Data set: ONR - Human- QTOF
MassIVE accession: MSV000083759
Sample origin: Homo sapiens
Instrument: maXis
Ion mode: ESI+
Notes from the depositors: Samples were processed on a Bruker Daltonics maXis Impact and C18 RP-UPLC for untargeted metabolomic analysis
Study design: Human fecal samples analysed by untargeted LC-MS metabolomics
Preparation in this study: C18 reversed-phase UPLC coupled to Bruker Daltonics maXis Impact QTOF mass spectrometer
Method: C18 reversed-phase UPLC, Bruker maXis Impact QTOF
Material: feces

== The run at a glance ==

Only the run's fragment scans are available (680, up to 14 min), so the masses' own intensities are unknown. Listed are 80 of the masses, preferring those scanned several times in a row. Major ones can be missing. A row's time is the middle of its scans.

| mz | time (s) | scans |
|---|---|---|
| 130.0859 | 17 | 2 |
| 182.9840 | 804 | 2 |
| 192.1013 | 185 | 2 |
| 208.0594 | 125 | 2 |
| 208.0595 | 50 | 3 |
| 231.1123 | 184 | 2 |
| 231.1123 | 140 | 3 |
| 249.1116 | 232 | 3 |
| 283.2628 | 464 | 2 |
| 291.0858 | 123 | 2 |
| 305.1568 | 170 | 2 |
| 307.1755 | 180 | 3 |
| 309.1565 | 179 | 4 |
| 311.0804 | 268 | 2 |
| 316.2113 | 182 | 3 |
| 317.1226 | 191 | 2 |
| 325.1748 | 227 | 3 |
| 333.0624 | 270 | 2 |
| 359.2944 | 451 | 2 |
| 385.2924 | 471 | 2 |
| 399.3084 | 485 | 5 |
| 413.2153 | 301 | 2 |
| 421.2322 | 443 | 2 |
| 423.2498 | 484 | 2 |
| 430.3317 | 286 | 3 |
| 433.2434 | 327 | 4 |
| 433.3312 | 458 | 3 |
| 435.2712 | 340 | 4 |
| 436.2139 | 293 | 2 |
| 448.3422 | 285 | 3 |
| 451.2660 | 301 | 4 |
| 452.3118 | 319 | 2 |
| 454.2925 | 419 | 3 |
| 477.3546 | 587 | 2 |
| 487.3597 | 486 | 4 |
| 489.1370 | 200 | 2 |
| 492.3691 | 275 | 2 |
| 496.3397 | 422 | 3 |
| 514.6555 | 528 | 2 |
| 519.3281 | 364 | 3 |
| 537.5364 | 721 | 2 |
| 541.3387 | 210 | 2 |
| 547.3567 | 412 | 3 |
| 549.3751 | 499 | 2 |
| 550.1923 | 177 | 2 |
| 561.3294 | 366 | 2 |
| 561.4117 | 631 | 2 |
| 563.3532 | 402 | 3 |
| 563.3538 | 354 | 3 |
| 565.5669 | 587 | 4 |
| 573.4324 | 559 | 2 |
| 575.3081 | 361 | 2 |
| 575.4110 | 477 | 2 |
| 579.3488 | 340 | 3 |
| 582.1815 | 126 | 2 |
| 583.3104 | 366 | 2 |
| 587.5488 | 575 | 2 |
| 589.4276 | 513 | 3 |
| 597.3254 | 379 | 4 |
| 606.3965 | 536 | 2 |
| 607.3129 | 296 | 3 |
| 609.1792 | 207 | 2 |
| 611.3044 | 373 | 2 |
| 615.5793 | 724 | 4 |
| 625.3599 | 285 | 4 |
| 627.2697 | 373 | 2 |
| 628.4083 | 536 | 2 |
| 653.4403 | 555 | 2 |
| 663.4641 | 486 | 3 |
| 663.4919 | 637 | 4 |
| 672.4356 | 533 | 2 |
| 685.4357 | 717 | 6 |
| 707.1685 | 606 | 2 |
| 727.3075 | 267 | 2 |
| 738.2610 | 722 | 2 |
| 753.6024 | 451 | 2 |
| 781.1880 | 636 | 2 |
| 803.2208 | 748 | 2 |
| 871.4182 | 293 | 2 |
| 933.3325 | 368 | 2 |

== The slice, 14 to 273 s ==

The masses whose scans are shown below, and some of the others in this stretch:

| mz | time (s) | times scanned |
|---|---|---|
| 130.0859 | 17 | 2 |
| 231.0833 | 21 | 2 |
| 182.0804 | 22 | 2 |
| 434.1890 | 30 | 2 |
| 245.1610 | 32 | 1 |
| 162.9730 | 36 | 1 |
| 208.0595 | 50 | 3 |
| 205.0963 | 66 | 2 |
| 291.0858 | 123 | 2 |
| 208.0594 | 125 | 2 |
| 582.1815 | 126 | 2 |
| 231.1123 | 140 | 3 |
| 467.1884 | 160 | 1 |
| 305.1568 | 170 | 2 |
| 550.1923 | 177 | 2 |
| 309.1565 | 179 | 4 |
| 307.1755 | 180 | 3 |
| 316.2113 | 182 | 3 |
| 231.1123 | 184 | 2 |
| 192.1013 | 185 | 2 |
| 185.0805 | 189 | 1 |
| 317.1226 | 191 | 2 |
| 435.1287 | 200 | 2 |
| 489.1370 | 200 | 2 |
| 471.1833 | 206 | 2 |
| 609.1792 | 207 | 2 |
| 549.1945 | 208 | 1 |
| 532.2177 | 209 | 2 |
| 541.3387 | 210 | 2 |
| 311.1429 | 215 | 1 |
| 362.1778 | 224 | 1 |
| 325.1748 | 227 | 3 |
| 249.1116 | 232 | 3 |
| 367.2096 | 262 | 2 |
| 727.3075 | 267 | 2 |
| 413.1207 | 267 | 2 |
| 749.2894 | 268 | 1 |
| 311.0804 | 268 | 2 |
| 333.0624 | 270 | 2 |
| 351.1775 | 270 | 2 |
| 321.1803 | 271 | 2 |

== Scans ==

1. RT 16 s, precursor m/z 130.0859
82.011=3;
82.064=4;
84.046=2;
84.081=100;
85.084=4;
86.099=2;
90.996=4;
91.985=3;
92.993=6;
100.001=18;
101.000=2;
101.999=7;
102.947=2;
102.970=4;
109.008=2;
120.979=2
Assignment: Ion C6H12NO2+, likely [M+H]+ of C6H11NO2; structure open. Class: Carboxylic acids and derivatives.

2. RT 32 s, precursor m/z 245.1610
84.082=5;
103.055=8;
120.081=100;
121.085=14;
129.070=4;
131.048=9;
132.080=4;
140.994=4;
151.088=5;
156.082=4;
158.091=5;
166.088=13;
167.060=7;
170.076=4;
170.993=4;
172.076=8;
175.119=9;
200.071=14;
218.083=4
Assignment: Small ions: 120.081 C8H10N+. Candidate ion formulas, none certain: C10H21N4O3+, score 0.08. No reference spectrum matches.

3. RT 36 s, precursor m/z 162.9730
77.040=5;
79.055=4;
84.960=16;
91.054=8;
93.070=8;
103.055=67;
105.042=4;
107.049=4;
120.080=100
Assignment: No confident formula. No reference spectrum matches.

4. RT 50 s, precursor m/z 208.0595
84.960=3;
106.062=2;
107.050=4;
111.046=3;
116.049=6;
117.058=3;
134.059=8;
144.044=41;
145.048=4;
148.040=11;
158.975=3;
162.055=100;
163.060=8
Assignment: Ion C10H10NO4+, likely [M+H]+ of C10H9NO4; structure open. Class: Indoles and derivatives.
Possible structures for C10H9NO4 [M+H]+ (probability): 2-(7-hydroxy-2-oxo-1,3-dihydroindol-3-yl)acetic acid, O=C(O)CC1C(=O)Nc2c(O)cccc21: 0.14 | 2-(6-hydroxy-2-oxo-1,3-dihydroindol-3-yl)acetic acid, O=C(O)CC1C(=O)Nc2cc(O)ccc21: 0.05 | 2-(5-hydroxy-2-oxo-1,3-dihydroindol-3-yl)acetic acid, O=C(O)CC1C(=O)Nc2ccc(O)cc21 (in silico): 0.03 | none of these: 0.78

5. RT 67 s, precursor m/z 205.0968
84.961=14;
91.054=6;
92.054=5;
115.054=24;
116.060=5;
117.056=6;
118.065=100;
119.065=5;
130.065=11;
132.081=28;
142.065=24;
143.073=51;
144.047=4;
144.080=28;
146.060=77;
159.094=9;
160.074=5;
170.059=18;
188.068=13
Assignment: Losses: C2H5NO2 (glycine) to 130.065. Characteristic ions: 130.065 indolylmethyl (quinolinium). C11H12N2O2, seen as [M+H]+. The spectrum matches Tryptophan, NC(Cc1c[nH]c2ccccc12)C(=O)O (MSI level 2). Belongs to Organoheterocyclic compounds > Indoles and derivatives.

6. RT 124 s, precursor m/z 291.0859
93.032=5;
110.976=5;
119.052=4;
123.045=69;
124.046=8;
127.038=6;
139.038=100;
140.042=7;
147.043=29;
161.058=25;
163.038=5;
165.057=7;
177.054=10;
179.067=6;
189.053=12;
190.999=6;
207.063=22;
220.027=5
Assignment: Tentative composition C15H15O6+. The call may need more than this one scan.

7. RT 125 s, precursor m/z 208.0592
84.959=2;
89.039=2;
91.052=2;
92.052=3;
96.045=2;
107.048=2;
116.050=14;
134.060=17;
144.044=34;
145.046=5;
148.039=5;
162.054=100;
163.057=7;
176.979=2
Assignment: Ion C10H10NO4+, likely [M+H]+ of C10H9NO4; structure open. Class: Indoles and derivatives.
Possible structures for C10H9NO4 [M+H]+ (probability): 2-(7-hydroxy-2-oxo-1,3-dihydroindol-3-yl)acetic acid, O=C(O)CC1C(=O)Nc2c(O)cccc21: 0.14 | 2-(6-hydroxy-2-oxo-1,3-dihydroindol-3-yl)acetic acid, O=C(O)CC1C(=O)Nc2cc(O)ccc21: 0.05 | 2-(5-hydroxy-2-oxo-1,3-dihydroindol-3-yl)acetic acid, O=C(O)CC1C(=O)Nc2ccc(O)cc21 (in silico): 0.03 | none of these: 0.78

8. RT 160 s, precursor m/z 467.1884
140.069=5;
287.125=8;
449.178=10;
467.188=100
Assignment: Neutral losses: H2O to 449.178, C6H12O6 to 287.125. Tentative composition C21H32NaO10+.

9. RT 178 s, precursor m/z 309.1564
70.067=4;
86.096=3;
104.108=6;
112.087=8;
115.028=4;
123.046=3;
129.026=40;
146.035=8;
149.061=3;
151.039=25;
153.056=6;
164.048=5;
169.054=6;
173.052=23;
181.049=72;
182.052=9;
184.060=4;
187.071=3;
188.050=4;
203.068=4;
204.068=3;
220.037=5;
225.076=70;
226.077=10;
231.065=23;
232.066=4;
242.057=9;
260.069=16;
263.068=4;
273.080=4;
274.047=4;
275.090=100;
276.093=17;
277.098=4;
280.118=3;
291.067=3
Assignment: Small ions: 112.087 C5H10N3+, 104.108 C5H14NO+. No confident formula. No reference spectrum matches.

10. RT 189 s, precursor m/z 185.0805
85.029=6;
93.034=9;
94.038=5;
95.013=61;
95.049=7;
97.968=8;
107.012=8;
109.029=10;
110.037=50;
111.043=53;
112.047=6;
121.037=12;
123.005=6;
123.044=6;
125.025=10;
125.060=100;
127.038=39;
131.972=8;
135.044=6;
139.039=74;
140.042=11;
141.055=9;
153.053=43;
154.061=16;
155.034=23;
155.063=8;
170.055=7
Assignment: Peaks explained: 139.039 C7H7O3+, 125.060 C7H9O2+, 95.013 C5H3O2+. Ion C9H13O4+, likely [M+H]+ of C9H12O4; structure open. Class: Phenols.
Possible structures for C9H12O4 [M+H]+ (probability): 3,4,5-Trimethoxyphenol, COc1cc(O)cc(OC)c1OC: 0.37 | 2,4,5-trimethoxyphenol, COc1cc(OC)c(OC)cc1O: 0.06 | 2,3,5-trimethoxyphenol, COc1cc(O)c(OC)c(OC)c1: 0.06 | none of these: 0.51

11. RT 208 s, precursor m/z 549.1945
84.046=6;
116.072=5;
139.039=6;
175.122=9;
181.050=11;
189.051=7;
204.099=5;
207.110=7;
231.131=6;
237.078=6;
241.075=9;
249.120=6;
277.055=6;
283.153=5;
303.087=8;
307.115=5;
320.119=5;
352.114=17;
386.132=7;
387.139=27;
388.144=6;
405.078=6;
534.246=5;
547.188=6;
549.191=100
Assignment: Tentative composition C25H34NaO12+. This scan alone may not settle the call.

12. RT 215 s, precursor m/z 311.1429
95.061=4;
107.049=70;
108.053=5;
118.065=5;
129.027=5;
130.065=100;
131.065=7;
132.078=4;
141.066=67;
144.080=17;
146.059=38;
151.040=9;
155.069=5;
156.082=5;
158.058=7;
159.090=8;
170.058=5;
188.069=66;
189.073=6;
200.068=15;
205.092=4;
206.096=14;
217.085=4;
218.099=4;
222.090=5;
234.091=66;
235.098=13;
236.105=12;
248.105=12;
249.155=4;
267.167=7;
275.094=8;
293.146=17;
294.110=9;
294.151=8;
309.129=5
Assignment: Small ions: 144.080 C10H10N+, 141.066 C6H9N2O2+, 130.065 C9H8N+, 118.065 C8H8N+, 107.049 C7H7O+. No confident formula. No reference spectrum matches.

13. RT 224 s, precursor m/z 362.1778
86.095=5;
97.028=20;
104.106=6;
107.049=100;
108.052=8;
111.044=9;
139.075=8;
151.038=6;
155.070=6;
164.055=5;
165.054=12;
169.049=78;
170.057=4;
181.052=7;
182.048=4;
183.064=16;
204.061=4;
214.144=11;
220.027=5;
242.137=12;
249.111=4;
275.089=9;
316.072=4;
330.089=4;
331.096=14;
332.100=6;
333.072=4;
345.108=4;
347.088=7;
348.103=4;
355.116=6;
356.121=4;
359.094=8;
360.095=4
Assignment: Small ions: 111.044 C6H7O2+, 107.049 C7H7O+, 104.106 C5H14NO+, 97.028 C5H5O2+. No confident formula. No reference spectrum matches.

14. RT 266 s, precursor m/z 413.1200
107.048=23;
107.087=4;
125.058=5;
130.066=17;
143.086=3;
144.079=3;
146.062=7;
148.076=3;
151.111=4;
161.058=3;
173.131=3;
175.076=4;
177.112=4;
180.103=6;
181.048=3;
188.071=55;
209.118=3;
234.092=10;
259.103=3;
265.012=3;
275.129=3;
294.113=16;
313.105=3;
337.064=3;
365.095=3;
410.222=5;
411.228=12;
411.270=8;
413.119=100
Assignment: Ion formula C20H22NaO8+; adduct and structure open. Another ion of the same compound would help confirm this.

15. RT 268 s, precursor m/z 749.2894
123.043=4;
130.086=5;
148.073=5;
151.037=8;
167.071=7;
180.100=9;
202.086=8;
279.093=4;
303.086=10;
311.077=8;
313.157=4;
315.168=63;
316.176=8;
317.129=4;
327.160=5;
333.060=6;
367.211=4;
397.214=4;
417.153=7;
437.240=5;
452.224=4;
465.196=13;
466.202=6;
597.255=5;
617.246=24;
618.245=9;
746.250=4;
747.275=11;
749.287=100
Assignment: Neutral losses: C5H8O4 to 617.246. Small ions: 167.071 C9H11O3+, 130.086 C6H12NO2+. No confident formula. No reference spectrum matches.

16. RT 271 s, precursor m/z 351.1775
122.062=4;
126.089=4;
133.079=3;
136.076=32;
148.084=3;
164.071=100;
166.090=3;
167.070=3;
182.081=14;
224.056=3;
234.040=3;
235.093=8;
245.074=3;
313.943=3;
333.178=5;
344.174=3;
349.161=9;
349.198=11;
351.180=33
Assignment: Small ions: 136.076 C8H10NO+. No confident formula. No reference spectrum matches.

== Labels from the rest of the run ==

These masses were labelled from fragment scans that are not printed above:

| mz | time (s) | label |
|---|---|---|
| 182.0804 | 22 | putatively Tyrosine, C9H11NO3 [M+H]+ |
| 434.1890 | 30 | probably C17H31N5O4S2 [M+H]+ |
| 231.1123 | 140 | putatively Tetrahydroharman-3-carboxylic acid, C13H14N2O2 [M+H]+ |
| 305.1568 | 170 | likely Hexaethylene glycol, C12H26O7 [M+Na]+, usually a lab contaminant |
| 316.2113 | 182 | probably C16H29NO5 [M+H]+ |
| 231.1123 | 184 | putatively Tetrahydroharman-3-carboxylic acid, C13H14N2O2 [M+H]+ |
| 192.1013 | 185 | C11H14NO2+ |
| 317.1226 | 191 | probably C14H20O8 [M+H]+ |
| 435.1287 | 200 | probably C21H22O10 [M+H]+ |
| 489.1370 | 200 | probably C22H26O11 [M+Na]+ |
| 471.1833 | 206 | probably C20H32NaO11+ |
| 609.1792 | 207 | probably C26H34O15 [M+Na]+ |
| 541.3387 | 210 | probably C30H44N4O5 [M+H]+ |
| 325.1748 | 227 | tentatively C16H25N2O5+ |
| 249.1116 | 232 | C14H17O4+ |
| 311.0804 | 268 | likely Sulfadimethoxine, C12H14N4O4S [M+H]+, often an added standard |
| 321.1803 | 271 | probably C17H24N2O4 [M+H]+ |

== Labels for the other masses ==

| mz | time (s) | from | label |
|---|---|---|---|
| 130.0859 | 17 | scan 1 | probably C6H11NO2 [M+H]+ |
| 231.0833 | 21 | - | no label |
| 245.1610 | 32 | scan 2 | no label |
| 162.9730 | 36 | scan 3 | no label |
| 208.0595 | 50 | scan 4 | probably C10H9NO4 [M+H]+ |
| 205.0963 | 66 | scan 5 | putatively Tryptophan, C11H12N2O2 [M+H]+ |
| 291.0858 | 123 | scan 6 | tentatively C15H15O6+ |
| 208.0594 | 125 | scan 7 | probably C10H9NO4 [M+H]+ |
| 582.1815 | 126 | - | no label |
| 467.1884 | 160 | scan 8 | tentatively C21H32NaO10+ |
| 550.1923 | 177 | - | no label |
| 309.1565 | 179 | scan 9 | no label |
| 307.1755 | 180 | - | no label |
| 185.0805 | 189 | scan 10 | probably C9H12O4 [M+H]+ |
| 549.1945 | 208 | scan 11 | tentatively C25H34NaO12+ |
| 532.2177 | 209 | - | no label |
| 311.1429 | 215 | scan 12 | no label |
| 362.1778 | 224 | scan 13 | no label |
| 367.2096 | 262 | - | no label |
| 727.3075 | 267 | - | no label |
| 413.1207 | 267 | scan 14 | probably C20H22NaO8+ |
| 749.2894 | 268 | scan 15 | no label |
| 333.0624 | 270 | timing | probably [M+Na]+ of the molecule that gives 311.0804 (likely Sulfadimethoxine), often an added standard |
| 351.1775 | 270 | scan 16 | no label |

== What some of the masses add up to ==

- At 268 s, 2 masses probably come from one molecule, likely Sulfadimethoxine (C12H14N4O4S), often an added standard: 311.0804 [M+H]+ and 333.0624 [M+Na]+.